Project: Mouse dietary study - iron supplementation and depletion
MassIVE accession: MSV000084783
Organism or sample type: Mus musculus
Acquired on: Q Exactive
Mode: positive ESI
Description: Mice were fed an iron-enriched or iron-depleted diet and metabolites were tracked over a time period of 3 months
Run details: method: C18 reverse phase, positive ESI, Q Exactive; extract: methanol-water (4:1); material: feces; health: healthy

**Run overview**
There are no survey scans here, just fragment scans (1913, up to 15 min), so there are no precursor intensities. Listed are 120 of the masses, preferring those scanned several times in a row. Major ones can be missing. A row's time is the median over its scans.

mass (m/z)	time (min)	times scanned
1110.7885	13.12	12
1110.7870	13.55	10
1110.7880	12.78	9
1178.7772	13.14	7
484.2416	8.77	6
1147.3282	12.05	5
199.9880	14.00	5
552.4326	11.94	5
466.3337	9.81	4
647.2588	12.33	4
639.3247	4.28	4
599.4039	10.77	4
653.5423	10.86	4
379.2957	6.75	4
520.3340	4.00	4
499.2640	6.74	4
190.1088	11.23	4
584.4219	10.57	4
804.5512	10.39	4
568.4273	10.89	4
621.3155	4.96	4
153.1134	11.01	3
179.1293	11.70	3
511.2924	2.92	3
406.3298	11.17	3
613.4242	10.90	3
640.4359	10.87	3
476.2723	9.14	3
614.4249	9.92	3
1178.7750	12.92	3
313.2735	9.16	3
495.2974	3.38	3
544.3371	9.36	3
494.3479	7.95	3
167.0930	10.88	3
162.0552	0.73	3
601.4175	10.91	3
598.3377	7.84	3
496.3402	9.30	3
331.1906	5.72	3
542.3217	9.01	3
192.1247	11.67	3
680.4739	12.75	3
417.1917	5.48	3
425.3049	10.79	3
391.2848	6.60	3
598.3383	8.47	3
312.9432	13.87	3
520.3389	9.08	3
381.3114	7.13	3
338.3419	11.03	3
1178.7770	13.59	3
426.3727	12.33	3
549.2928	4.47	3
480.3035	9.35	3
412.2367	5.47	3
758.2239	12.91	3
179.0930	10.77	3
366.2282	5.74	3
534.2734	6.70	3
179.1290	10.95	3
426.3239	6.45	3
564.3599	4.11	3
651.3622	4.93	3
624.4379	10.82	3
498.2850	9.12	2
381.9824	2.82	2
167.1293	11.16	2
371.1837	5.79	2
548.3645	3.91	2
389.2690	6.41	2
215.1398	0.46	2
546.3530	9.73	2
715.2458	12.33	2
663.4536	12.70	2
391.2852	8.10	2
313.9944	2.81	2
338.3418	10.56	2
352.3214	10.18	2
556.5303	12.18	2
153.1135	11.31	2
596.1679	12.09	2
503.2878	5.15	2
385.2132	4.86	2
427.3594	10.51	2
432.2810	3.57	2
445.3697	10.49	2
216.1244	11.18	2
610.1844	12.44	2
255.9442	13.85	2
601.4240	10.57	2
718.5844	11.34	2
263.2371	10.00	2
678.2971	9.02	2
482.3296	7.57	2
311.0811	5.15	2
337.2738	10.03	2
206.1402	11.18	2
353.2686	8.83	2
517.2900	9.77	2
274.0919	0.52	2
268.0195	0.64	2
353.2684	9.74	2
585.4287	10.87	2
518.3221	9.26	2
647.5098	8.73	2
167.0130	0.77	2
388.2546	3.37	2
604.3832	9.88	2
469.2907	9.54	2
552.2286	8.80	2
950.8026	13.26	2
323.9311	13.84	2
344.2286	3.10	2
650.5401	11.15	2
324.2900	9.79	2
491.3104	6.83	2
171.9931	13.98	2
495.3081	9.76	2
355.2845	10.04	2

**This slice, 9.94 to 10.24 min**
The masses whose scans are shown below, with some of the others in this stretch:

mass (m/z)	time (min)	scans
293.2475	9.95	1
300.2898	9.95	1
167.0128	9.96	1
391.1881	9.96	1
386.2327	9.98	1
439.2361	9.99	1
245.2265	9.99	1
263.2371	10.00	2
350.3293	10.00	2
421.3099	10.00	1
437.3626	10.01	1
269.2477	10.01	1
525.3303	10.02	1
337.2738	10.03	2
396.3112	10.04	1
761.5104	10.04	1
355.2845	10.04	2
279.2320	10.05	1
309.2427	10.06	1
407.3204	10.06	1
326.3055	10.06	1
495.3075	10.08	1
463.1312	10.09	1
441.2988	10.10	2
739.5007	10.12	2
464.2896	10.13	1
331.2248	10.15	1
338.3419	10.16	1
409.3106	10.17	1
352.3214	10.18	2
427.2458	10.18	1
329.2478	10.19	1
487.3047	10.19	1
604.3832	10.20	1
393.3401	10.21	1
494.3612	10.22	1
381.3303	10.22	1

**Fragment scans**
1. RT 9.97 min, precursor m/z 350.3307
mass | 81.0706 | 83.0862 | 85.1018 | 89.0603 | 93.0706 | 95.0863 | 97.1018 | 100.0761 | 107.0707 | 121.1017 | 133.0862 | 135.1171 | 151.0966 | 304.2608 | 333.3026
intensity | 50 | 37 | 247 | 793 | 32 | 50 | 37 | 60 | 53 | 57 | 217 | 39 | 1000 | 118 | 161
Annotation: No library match. Formula: undetermined. By mass alone: 133.0862 C6H13O3+, 121.1017 C9H13+, 107.0707 C4H11O3+, 100.0761 C5H10NO+, 95.0863 C7H11+, 89.0603 C4H9O2+, 85.1018 C6H13+. Commonly read as 133.0862 (polyethylene glycol unit), 89.0603 (polyethylene glycol unit), though other structures fit.

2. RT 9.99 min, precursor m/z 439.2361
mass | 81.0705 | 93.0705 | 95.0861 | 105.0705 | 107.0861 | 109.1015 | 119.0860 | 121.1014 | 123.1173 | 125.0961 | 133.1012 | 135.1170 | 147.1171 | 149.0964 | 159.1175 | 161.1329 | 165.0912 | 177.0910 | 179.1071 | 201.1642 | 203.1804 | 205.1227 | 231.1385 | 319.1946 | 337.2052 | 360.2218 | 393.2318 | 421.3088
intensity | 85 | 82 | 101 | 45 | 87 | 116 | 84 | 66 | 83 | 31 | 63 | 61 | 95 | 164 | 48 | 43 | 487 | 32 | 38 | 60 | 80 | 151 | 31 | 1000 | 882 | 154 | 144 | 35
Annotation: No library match. Tentative formulas, best first: C23H36ClN2O4+, score 0.33. Neutral losses: CH2O2 to 393.2318. By mass alone: 149.0964 C10H13O+, 147.1171 C11H15+, 135.1170 C10H15+, 133.1012 C10H13+, 123.1173 C9H15+, 121.1014 C9H13+, 119.0860 C9H11+, 109.1015 C8H13+, 107.0861 C8H11+, 95.0861 C7H11+, 93.0705 C7H9+, 81.0705 C6H9+.

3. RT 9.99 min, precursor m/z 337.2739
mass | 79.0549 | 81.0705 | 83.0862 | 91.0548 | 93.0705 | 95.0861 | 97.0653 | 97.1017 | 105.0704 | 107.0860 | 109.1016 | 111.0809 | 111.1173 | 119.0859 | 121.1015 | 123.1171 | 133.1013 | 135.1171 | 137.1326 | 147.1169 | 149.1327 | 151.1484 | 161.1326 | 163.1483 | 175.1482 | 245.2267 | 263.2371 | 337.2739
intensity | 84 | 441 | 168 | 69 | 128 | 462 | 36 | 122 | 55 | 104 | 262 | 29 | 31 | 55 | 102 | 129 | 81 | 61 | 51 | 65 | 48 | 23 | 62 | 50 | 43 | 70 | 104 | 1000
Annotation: The ion is C21H37O3+.
Peaks:
- 337.2739 C21H37O3+ precursor
- 263.2371 C18H31O+ (C3H6O2 lost)
- 245.2267 C18H29+ (C3H8O3 lost)
- 175.1482 C13H19+
- 163.1483 C12H19+
- 161.1326 C12H17+
- 151.1484 C11H19+
- 149.1327 C11H17+
- 147.1169 C11H15+
- 137.1326 C10H17+
- 135.1171 C10H15+
- 133.1013 C10H13+
- 123.1171 C9H15+
- 121.1015 C9H13+
- 119.0859 C9H11+
- 111.1173 C8H15+
- 111.0809 C7H11O+
- 109.1016 C8H13+
- 107.0860 C8H11+
- 105.0704 C8H9+
- 97.1017 C7H13+
- 97.0653 C6H9O+
- 95.0861 C7H11+
- 93.0705 C7H9+
- 91.0548 C7H7+
- 83.0862 C6H11+
- 81.0705 C6H9+
- 79.0549 C6H7+

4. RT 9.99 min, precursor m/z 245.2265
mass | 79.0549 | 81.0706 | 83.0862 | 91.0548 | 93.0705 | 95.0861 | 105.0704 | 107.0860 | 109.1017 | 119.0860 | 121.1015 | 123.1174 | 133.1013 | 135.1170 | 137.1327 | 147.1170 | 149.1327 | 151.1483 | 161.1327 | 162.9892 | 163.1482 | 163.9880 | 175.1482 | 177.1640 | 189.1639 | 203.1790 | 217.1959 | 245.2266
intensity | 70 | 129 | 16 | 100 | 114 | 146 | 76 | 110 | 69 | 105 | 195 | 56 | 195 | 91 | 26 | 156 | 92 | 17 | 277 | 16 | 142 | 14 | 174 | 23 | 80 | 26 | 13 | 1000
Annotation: The ion is C18H29+.
Peaks:
- 245.2266 C18H29+ precursor
- 217.1959 C16H25+ (C2H4 lost)
- 203.1790 C15H23+ (C3H6 lost)
- 189.1639 C14H21+ (C4H8 lost)
- 177.1640 C13H21+ (C5H8 lost)
- 175.1482 C13H19+ (C5H10 lost)
- 163.1482 C12H19+ (C6H10 lost)
- 161.1327 C12H17+ (C6H12 lost)
- 151.1483 C11H19+ (C7H10 lost)
- 149.1327 C11H17+ (C7H12 lost)
- 147.1170 C11H15+ (C7H14 lost)
- 137.1327 C10H17+
- 135.1170 C10H15+
- 133.1013 C10H13+
- 123.1174 C9H15+
- 121.1015 C9H13+
- 119.0860 C9H11+
- 109.1017 C8H13+
- 107.0860 C8H11+
- 105.0704 C8H9+
- 95.0861 C7H11+
- 93.0705 C7H9+
- 91.0548 C7H7+
- 83.0862 C6H11+
- 81.0706 C6H9+
- 79.0549 C6H7+

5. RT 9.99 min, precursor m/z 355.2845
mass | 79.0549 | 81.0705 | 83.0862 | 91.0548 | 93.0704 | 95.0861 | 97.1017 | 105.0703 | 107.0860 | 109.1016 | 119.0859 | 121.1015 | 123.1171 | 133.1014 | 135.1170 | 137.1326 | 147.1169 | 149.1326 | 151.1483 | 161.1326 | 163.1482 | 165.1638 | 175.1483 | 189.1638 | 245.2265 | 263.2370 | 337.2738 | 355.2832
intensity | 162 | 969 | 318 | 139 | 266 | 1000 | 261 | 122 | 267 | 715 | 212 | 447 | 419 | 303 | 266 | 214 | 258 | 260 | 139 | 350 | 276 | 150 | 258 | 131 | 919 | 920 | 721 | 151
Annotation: Ion C21H39O4+, likely [M+H]+ of C21H38O4; structure open.
Peaks:
- 355.2832 C21H39O4+ precursor
- 337.2738 C21H37O3+ (H2O lost)
- 263.2370 C18H31O+ (C3H8O3 lost)
- 245.2265 C18H29+
- 189.1638 C14H21+
- 175.1483 C13H19+
- 165.1638 C12H21+
- 163.1482 C12H19+
- 161.1326 C12H17+
- 151.1483 C11H19+
- 149.1326 C11H17+
- 147.1169 C11H15+
- 137.1326 C10H17+
- 135.1170 C10H15+
- 133.1014 C10H13+
- 123.1171 C9H15+
- 121.1015 C9H13+
- 119.0859 C9H11+
- 109.1016 C8H13+
- 107.0860 C8H11+
- 105.0703 C8H9+
- 97.1017 C7H13+
- 95.0861 C7H11+
- 93.0704 C7H9+
- 91.0548 C7H7+
- 83.0862 C6H11+
- 81.0705 C6H9+
- 79.0549 C6H7+

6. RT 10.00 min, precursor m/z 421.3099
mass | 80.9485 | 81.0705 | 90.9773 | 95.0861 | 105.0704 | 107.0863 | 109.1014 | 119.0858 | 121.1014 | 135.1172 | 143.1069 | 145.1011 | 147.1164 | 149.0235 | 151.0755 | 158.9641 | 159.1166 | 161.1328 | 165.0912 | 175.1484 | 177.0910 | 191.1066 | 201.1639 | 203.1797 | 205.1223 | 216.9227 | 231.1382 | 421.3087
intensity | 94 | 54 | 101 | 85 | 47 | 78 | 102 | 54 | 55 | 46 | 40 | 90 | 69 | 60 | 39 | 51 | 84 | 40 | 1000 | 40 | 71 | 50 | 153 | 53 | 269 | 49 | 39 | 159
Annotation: Ion formula probably C29H41O2+.
Structure candidates, most likely first:
- CC(C)=CCCC(C)=CC=CC(C)=CC=CC1(C)CCc2c(C)c(O)c(C)c(C)c2O1 as [M+H]+ (19%)
- COc1cc(C)c(OC)c(CC=C(C)CC(O)C=C(C)CCC=C(C)C(O)CC=C(C)C)c1 as [M+H-2H2O]+ (in silico) (5%)
- CC(=CCCC(C)=CCCC1(C)CCc2c(C)c(O)c(C)c(C)c2O1)CCC=C(CO)CO as [M+H-2H2O]+ (3%)
- other (73%)
Peaks:
- 421.3087 C29H41O2+ precursor
- 205.1223 C13H17O2+
- 203.1797 C15H23+
- 201.1639 C15H21+
- 191.1066 C12H15O2+
- 177.0910 C11H13O2+
- 165.0912 C10H13O2+
- 161.1328 C12H17+
- 159.1166 C12H15+
- 147.1164 C11H15+
- 145.1011 C11H13+
- 135.1172 C10H15+
- 121.1014 C9H13+
- 119.0858 C9H11+
- 109.1014 C8H13+
- 107.0863 C8H11+
- 105.0704 C8H9+
- 95.0861 C7H11+
- 81.0705 C6H9+

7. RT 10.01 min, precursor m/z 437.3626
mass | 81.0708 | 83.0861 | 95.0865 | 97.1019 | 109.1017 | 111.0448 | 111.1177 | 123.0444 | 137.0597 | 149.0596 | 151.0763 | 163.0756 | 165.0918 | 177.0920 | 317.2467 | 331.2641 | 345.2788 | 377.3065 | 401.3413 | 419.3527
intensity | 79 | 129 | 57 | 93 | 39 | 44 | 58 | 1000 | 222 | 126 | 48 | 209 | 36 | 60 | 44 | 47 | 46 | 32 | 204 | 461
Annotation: Ion C27H49O4+, likely [M+H]+ of C27H48O4; structure open. Class: Fatty Acyls.
Structure candidates for C27H48O4 [M+H]+, most likely first:
- OCCCCCCCCCCCCCCCCCCCC(O)Cc1cc(O)cc(O)c1 (in silico) (7%)
- CCCCCCC(O)C(O)CCCCCCCCCCCCCc1cc(O)cc(O)c1 (in silico) (6%)
- other (87%)
Peaks:
- 419.3527 C27H47O3+ (H2O lost)
- 401.3413 C27H45O2+ (2 H2O lost)
- 177.0920 C11H13O2+
- 163.0756 C10H11O2+
- 151.0763 C9H11O2+
- 149.0596 C9H9O2+
- 137.0597 C8H9O2+
- 123.0444 C7H7O2+
- 111.1177 C8H15+
- 111.0448 C6H7O2+
- 97.1019 C7H13+
- 95.0865 C7H11+
- 83.0861 C6H11+
- 81.0708 C6H9+

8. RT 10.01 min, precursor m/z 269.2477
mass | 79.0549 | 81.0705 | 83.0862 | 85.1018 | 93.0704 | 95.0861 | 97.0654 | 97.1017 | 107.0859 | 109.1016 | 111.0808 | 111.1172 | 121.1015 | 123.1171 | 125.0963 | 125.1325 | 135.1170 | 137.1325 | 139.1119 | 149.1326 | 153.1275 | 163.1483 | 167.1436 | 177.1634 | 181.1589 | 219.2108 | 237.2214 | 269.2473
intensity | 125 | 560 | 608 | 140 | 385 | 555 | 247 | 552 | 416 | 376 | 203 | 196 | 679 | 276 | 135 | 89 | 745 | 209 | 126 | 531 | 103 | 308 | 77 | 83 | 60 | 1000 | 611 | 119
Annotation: The ion is C17H33O2+. Class: Fatty Acyls.
Structure candidates for C17H34O3 [M+H-H2O]+, most likely first:
- methyl 7-hydroxyhexadecanoate, CCCCCCCCCC(O)CCCCCC(=O)OC (7%)
- methyl 10-hydroxyhexadecanoate, CCCCCCC(O)CCCCCCCCC(=O)OC (7%)
- methyl 8-hydroxyhexadecanoate, CCCCCCCCC(O)CCCCCCC(=O)OC (6%)
- methyl 6-hydroxyhexadecanoate, CCCCCCCCCCC(O)CCCCC(=O)OC (5%)
- methyl 9-hydroxyhexadecanoate, CCCCCCCC(O)CCCCCCCC(=O)OC (3%)
- other (72%)
Peaks:
- 269.2473 C17H33O2+ precursor
- 237.2214 C16H29O+ (CH4O lost)
- 219.2108 C16H27+
- 181.1589 C12H21O+ (C5H12O lost)
- 167.1436 C11H19O+
- 153.1275 C10H17O+
- 139.1119 C9H15O+
- 137.1325 C10H17+
- 135.1170 C10H15+
- 125.1325 C9H17+
- 125.0963 C8H13O+
- 123.1171 C9H15+
- 121.1015 C9H13+
- 111.1172 C8H15+
- 111.0808 C7H11O+
- 109.1016 C8H13+
- 107.0859 C8H11+
- 97.1017 C7H13+
- 97.0654 C6H9O+
- 95.0861 C7H11+
- 93.0704 C7H9+
- 85.1018 C6H13+
- 83.0862 C6H11+
- 81.0705 C6H9+
- 79.0549 C6H7+

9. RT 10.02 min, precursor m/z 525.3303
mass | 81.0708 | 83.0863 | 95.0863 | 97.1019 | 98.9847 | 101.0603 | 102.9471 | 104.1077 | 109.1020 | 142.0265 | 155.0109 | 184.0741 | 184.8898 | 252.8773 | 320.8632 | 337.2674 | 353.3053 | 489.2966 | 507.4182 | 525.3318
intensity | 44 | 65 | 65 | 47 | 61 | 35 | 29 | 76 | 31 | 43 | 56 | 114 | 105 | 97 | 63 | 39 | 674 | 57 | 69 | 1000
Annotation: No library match. Formula: undetermined. By mass alone: 104.1077 C5H14NO+, 101.0603 C5H9O2+, 97.1019 C7H13+, 95.0863 C7H11+, 83.0863 C6H11+.

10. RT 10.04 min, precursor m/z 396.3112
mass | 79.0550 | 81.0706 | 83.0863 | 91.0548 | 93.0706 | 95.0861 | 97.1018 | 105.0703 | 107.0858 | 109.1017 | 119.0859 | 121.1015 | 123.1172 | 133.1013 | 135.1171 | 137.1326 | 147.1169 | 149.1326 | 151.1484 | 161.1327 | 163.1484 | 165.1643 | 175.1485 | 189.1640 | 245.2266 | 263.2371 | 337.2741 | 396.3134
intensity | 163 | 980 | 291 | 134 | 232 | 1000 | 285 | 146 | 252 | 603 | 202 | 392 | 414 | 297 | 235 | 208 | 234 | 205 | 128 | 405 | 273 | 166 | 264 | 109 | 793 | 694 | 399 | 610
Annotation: The ion is C23H42NO4+.
Peaks:
- 396.3134 C23H42NO4+ precursor
- 337.2741 C21H37O3+ (C2H5NO lost)
- 263.2371 C18H31O+
- 245.2266 C18H29+
- 189.1640 C14H21+
- 175.1485 C13H19+
- 165.1643 C12H21+
- 163.1484 C12H19+
- 161.1327 C12H17+
- 151.1484 C11H19+
- 149.1326 C11H17+
- 147.1169 C11H15+
- 137.1326 C10H17+
- 135.1171 C10H15+
- 133.1013 C10H13+
- 123.1172 C9H15+
- 121.1015 C9H13+
- 119.0859 C9H11+
- 109.1017 C8H13+
- 107.0858 C8H11+
- 105.0703 C8H9+
- 97.1018 C7H13+
- 95.0861 C7H11+
- 93.0706 C7H9+
- 91.0548 C7H7+
- 83.0863 C6H11+
- 81.0706 C6H9+
- 79.0550 C6H7+

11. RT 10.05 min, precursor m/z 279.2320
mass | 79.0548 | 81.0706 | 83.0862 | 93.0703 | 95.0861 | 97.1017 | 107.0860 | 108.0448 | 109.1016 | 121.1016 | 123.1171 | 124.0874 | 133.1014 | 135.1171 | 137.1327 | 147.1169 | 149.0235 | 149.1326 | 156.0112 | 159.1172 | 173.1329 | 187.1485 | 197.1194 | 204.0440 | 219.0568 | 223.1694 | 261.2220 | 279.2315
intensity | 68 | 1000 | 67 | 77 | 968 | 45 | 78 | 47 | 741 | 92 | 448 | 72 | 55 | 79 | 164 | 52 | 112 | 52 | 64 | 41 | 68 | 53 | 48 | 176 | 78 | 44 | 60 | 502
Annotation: Probably FA 18:3, C18H30O2, as [M+H]+.
Peaks:
- 279.2315 C18H31O2+ precursor
- 261.2220 C18H29O+ (H2O lost)
- 223.1694 C14H23O2+ (C4H8 lost)
- 149.1326 C11H17+
- 147.1169 C11H15+
- 137.1327 C10H17+
- 135.1171 C10H15+
- 133.1014 C10H13+
- 123.1171 C9H15+
- 121.1016 C9H13+
- 109.1016 C8H13+
- 107.0860 C8H11+
- 97.1017 C7H13+
- 95.0861 C7H11+
- 93.0703 C7H9+
- 83.0862 C6H11+
- 81.0706 C6H9+
- 79.0548 C6H7+

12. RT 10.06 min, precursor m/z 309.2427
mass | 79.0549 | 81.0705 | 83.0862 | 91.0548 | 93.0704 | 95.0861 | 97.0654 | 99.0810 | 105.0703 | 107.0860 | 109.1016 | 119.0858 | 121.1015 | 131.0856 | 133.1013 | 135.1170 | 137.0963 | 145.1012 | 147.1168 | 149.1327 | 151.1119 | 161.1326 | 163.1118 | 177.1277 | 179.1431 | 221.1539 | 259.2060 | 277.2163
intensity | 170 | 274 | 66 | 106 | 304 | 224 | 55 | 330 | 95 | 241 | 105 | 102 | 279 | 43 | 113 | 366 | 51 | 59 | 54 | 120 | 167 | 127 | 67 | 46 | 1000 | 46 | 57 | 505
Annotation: A weak lead: FA 18:3;O methyl ester, C19H32O3, [M+H]+.
Peaks:
- 277.2163 C18H29O2+ (CH4O lost)
- 259.2060 C18H27O+
- 221.1539 C14H21O2+ (C5H12O lost)
- 179.1431 C12H19O+
- 177.1277 C12H17O+
- 163.1118 C11H15O+
- 161.1326 C12H17+
- 151.1119 C10H15O+
- 149.1327 C11H17+
- 147.1168 C11H15+
- 145.1012 C11H13+
- 137.0963 C9H13O+
- 135.1170 C10H15+
- 133.1013 C10H13+
- 131.0856 C10H11+
- 121.1015 C9H13+
- 119.0858 C9H11+
- 109.1016 C8H13+
- 107.0860 C8H11+
- 105.0703 C8H9+
- 99.0810 C6H11O+
- 97.0654 C6H9O+
- 95.0861 C7H11+
- 93.0704 C7H9+
- 91.0548 C7H7+
- 83.0862 C6H11+
- 81.0705 C6H9+
- 79.0549 C6H7+

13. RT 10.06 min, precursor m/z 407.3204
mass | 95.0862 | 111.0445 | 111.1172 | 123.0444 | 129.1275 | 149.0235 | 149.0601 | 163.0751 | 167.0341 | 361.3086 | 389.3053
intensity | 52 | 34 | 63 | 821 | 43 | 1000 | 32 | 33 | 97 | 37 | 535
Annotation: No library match. Formula: undetermined. By mass alone: 123.0444 C7H7O2+, 111.1172 C8H15+, 95.0862 C7H11+.

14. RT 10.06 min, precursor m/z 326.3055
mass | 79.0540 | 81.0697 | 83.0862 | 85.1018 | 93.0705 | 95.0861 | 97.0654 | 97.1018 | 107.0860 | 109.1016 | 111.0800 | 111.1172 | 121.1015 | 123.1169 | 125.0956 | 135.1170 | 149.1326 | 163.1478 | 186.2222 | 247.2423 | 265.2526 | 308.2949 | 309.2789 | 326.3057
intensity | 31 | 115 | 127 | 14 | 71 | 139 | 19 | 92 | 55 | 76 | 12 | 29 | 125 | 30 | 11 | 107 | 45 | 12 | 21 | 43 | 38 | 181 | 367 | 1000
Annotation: A weak lead: NAE 18:1, C20H39NO2, [M+H]+.
Peaks:
- 326.3057 C20H40NO2+ precursor
- 309.2789 C20H37O2+ (NH3 lost)
- 308.2949 C20H38NO+ (H2O lost)
- 265.2526 C18H33O+ (C2H7NO lost)
- 247.2423 C18H31+
- 186.2222 C12H28N+
- 149.1326 C11H17+
- 135.1170 C10H15+
- 123.1169 C9H15+
- 121.1015 C9H13+
- 111.1172 C8H15+
- 109.1016 C8H13+
- 107.0860 C8H11+
- 97.1018 C7H13+
- 97.0654 C6H9O+
- 95.0861 C7H11+
- 93.0705 C7H9+
- 83.0862 C6H11+
- 81.0697 C6H9+
- 79.0540 C6H7+

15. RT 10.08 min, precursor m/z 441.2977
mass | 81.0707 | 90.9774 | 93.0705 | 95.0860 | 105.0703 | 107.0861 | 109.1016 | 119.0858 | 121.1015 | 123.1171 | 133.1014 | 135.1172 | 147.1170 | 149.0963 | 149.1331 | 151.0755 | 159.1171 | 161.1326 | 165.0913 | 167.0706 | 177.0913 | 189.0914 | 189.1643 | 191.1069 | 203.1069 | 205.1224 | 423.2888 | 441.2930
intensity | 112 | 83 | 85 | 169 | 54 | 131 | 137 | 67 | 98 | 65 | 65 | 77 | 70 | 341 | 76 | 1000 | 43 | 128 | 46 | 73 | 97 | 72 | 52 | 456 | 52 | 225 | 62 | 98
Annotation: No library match. Tentative formulas, best first: C21H46O7P+, score 0.49; C23H41N2O6+, score 0.32; C26H42NaO4+, score 0.09. By mass alone: 161.1326 C12H17+, 149.1331 C11H17+, 149.0963 C10H13O+, 147.1170 C11H15+, 135.1172 C10H15+, 133.1014 C10H13+, 123.1171 C9H15+, 121.1015 C9H13+, 119.0858 C9H11+, 109.1016 C8H13+, 107.0861 C8H11+, 105.0703 C8H9+, 95.0860 C7H11+, 93.0705 C7H9+, 81.0707 C6H9+.

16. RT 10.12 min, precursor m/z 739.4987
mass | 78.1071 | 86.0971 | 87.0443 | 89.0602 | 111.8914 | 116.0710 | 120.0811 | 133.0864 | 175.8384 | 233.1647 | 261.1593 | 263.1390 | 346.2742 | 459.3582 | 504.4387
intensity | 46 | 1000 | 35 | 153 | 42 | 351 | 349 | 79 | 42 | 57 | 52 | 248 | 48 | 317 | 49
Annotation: Ion C42H67N4O7+, likely [M+H]+ of C42H66N4O7; structure open. Class: Carboxylic acids and derivatives.
Structure candidates for C42H66N4O7 [M+H]+, most likely first:
- CCCCCC=CCC=CCCCCCCCC(=O)NC(C(=O)NC(C(=O)NC(Cc1ccccc1)C(=O)N1CCCC1C(=O)O)C(C)CC)C(C)O (in silico) (18%)
- other (82%)
Peaks:
- 504.4387 C27H58N3O5+
- 459.3582 C28H47N2O3+
- 346.2742 C22H36NO2+
- 263.1390 C14H19N2O3+
- 233.1647 C14H21N2O+
- 120.0811 C8H10N+
- 116.0710 C5H10NO2+
- 86.0971 C5H12N+

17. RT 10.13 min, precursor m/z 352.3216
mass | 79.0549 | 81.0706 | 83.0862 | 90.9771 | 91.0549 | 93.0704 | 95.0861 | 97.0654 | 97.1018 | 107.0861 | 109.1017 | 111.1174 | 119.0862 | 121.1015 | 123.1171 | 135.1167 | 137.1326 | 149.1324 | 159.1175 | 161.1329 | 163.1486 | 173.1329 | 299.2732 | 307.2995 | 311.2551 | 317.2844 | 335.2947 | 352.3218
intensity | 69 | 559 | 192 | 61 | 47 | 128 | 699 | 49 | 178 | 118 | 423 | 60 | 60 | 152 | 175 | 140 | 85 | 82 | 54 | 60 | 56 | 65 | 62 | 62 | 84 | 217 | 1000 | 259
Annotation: A weak lead: FA 22:3, C22H38O2, [M+NH4]+.
Peaks:
- 352.3218 C22H42NO2+ precursor
- 335.2947 C22H39O2+ (NH3 lost)
- 317.2844 C22H37O+ (H2O + NH3 lost)
- 307.2995 C21H39O+ (CH3NO lost)
- 299.2732 C22H35+ (2 H2O + NH3 lost)
- 173.1329 C13H17+
- 163.1486 C12H19+
- 161.1329 C12H17+
- 159.1175 C12H15+
- 149.1324 C11H17+
- 137.1326 C10H17+
- 135.1167 C10H15+
- 123.1171 C9H15+
- 121.1015 C9H13+
- 119.0862 C9H11+
- 111.1174 C8H15+
- 109.1017 C8H13+
- 107.0861 C8H11+
- 97.1018 C7H13+
- 97.0654 C6H9O+
- 95.0861 C7H11+
- 93.0704 C7H9+
- 91.0549 C7H7+
- 83.0862 C6H11+
- 81.0706 C6H9+
- 79.0549 C6H7+

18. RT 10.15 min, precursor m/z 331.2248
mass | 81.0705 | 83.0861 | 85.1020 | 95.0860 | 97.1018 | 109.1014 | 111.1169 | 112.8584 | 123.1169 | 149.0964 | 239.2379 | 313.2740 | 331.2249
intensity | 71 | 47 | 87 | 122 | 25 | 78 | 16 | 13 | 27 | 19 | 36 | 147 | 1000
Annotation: Ion formula probably C19H32NaO3+. Another ion of the same compound would help confirm this.
Peaks:
- 331.2249 C19H32NaO3+ precursor
- 239.2379 C16H31O+ (C3HNaO2 lost)
- 149.0964 C10H13O+
- 123.1169 C9H15+
- 111.1169 C8H15+
- 109.1014 C8H13+
- 97.1018 C7H13+
- 95.0860 C7H11+
- 85.1020 C6H13+
- 83.0861 C6H11+
- 81.0705 C6H9+

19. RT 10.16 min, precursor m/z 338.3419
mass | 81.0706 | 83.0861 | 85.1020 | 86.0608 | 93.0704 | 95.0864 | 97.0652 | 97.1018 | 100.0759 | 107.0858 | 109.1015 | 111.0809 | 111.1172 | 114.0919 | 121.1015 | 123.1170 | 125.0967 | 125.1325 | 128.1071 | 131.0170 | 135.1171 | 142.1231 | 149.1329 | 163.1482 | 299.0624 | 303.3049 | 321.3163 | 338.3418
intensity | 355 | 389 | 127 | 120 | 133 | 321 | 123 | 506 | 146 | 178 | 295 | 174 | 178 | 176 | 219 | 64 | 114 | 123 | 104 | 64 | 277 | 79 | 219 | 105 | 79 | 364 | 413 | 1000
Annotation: Ion C22H44NO+, likely [M+H]+ of C22H43NO; structure open. Class: Fatty Acyls.
Peaks:
- 338.3418 C22H44NO+ precursor
- 321.3163 C22H41O+ (NH3 lost)
- 303.3049 C22H39+ (H2O + NH3 lost)
- 163.1482 C12H19+
- 149.1329 C11H17+
- 142.1231 C8H16NO+
- 135.1171 C10H15+
- 128.1071 C7H14NO+
- 125.1325 C9H17+
- 125.0967 C8H13O+
- 123.1170 C9H15+
- 121.1015 C9H13+
- 114.0919 C6H12NO+
- 111.1172 C8H15+
- 111.0809 C7H11O+
- 109.1015 C8H13+
- 107.0858 C8H11+
- 100.0759 C5H10NO+
- 97.1018 C7H13+
- 97.0652 C6H9O+
- 95.0864 C7H11+
- 93.0704 C7H9+
- 86.0608 C4H8NO+
- 85.1020 C6H13+
- 83.0861 C6H11+
- 81.0706 C6H9+

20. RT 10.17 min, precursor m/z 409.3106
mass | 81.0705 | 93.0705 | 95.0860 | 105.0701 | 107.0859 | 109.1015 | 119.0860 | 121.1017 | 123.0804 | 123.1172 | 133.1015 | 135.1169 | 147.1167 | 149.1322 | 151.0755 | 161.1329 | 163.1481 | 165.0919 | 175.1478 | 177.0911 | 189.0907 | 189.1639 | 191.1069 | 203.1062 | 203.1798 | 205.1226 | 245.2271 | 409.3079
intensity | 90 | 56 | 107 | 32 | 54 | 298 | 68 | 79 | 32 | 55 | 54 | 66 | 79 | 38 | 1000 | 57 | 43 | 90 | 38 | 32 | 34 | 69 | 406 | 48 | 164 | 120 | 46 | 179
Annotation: The ion is C28H41O2+.
Peaks:
- 409.3079 C28H41O2+ precursor
- 245.2271 C18H29+
- 205.1226 C13H17O2+
- 203.1798 C15H23+
- 191.1069 C12H15O2+
- 189.1639 C14H21+
- 165.0919 C10H13O2+
- 163.1481 C12H19+
- 161.1329 C12H17+
- 151.0755 C9H11O2+
- 147.1167 C11H15+
- 135.1169 C10H15+
- 133.1015 C10H13+
- 123.1172 C9H15+
- 121.1017 C9H13+
- 119.0860 C9H11+
- 109.1015 C8H13+
- 107.0859 C8H11+
- 95.0860 C7H11+
- 93.0705 C7H9+
- 81.0705 C6H9+

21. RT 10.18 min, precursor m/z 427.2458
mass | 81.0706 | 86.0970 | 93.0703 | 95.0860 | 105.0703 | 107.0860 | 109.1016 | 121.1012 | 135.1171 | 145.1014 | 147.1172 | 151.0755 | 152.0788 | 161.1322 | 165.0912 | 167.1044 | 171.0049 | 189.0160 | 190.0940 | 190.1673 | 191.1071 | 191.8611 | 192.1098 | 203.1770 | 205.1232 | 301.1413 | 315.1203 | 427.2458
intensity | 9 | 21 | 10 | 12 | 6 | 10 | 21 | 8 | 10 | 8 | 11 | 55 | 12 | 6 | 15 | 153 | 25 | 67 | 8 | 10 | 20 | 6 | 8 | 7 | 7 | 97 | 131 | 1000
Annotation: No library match. Formula: undetermined. By mass alone: 147.1172 C11H15+, 145.1014 C11H13+, 135.1171 C10H15+, 121.1012 C9H13+, 109.1016 C8H13+, 107.0860 C8H11+, 95.0860 C7H11+, 93.0703 C7H9+, 86.0970 C5H12N+, 81.0706 C6H9+.

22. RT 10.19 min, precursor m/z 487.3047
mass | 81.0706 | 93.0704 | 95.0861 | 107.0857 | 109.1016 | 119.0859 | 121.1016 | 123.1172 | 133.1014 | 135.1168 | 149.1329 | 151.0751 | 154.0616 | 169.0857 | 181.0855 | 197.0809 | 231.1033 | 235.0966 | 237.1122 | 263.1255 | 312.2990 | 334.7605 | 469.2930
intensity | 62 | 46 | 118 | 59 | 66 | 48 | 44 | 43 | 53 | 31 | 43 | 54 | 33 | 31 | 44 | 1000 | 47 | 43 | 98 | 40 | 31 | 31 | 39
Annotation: The ion is C29H43O6+.
Peaks:
- 237.1122 C13H17O4+
- 235.0966 C13H15O4+
- 197.0809 C10H13O4+
- 181.0855 C10H13O3+
- 151.0751 C9H11O2+
- 149.1329 C11H17+
- 133.1014 C10H13+
- 123.1172 C9H15+
- 121.1016 C9H13+
- 119.0859 C9H11+
- 109.1016 C8H13+
- 107.0857 C8H11+
- 95.0861 C7H11+
- 93.0704 C7H9+
- 81.0706 C6H9+

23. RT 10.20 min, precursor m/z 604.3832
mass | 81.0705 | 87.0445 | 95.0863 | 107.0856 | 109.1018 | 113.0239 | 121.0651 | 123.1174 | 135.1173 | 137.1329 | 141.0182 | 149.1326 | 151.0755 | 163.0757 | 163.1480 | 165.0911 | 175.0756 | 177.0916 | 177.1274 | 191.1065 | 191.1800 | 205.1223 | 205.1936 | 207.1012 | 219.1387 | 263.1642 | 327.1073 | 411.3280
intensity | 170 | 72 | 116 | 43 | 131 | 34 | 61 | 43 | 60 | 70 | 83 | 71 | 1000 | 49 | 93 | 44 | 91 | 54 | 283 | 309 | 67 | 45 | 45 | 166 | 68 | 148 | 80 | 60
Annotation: Ion C34H54NO8+, likely [M+NH4]+ of C34H50O8; structure open.
Peaks:
- 411.3280 C28H43O2+
- 327.1073 C15H19O8+
- 263.1642 C16H23O3+
- 219.1387 C14H19O2+
- 207.1012 C12H15O3+
- 205.1223 C13H17O2+
- 191.1800 C14H23+
- 191.1065 C12H15O2+
- 177.1274 C12H17O+
- 177.0916 C11H13O2+
- 175.0756 C11H11O2+
- 165.0911 C10H13O2+
- 163.1480 C12H19+
- 163.0757 C10H11O2+
- 151.0755 C9H11O2+
- 149.1326 C11H17+
- 141.0182 C6H5O4+
- 137.1329 C10H17+
- 135.1173 C10H15+
- 123.1174 C9H15+
- 121.0651 C8H9O+
- 109.1018 C8H13+
- 107.0856 C8H11+
- 95.0863 C7H11+
- 87.0445 C4H7O2+
- 81.0705 C6H9+

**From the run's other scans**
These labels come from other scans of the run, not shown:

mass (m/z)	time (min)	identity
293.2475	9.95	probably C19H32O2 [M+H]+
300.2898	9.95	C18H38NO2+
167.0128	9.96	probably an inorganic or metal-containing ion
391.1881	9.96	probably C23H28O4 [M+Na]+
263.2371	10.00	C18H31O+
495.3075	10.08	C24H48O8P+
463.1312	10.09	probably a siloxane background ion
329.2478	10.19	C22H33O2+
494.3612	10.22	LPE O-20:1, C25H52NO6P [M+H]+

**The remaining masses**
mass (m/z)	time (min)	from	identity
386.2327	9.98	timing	probably [M+NH4]+ of the molecule that gives 391.1881 (C23H28O4)
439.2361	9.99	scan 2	unassigned
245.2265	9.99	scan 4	C18H29+
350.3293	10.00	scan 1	unassigned
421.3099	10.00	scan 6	tentatively C29H41O2+
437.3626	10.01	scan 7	probably C27H48O4 [M+H]+
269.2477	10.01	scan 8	C17H33O2+
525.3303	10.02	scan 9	unassigned
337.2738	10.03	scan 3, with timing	probably [M+H-H2O]+ of the molecule that gives 355.2845 (C21H38O4)
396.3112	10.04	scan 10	C23H42NO4+
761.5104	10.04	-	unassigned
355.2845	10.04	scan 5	probably C21H38O4 [M+H]+
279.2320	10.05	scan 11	likely FA 18:3, C18H30O2 [M+H]+
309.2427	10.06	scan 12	tentatively FA 18:3;O methyl ester, C19H32O3 [M+H]+
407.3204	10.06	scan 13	unassigned
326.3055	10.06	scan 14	tentatively NAE 18:1, C20H39NO2 [M+H]+
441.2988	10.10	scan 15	unassigned
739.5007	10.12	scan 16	probably C42H66N4O7 [M+H]+
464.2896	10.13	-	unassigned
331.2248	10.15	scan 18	tentatively C19H32NaO3+
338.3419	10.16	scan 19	probably C22H43NO [M+H]+
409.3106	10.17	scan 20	C28H41O2+
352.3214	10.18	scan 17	tentatively FA 22:3, C22H38O2 [M+NH4]+
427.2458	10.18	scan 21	unassigned
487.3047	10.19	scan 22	C29H43O6+
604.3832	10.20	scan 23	probably C34H50O8 [M+NH4]+
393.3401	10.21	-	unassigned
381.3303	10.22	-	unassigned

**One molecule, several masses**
- At 9.96 min, 2 masses probably come from one molecule, C23H28O4: 391.1881 [M+Na]+ and 386.2327 [M+NH4]+.
- At 10.04 min, 2 masses probably come from one molecule, C21H38O4: 355.2845 [M+H]+ and 337.2738 [M+H-H2O]+.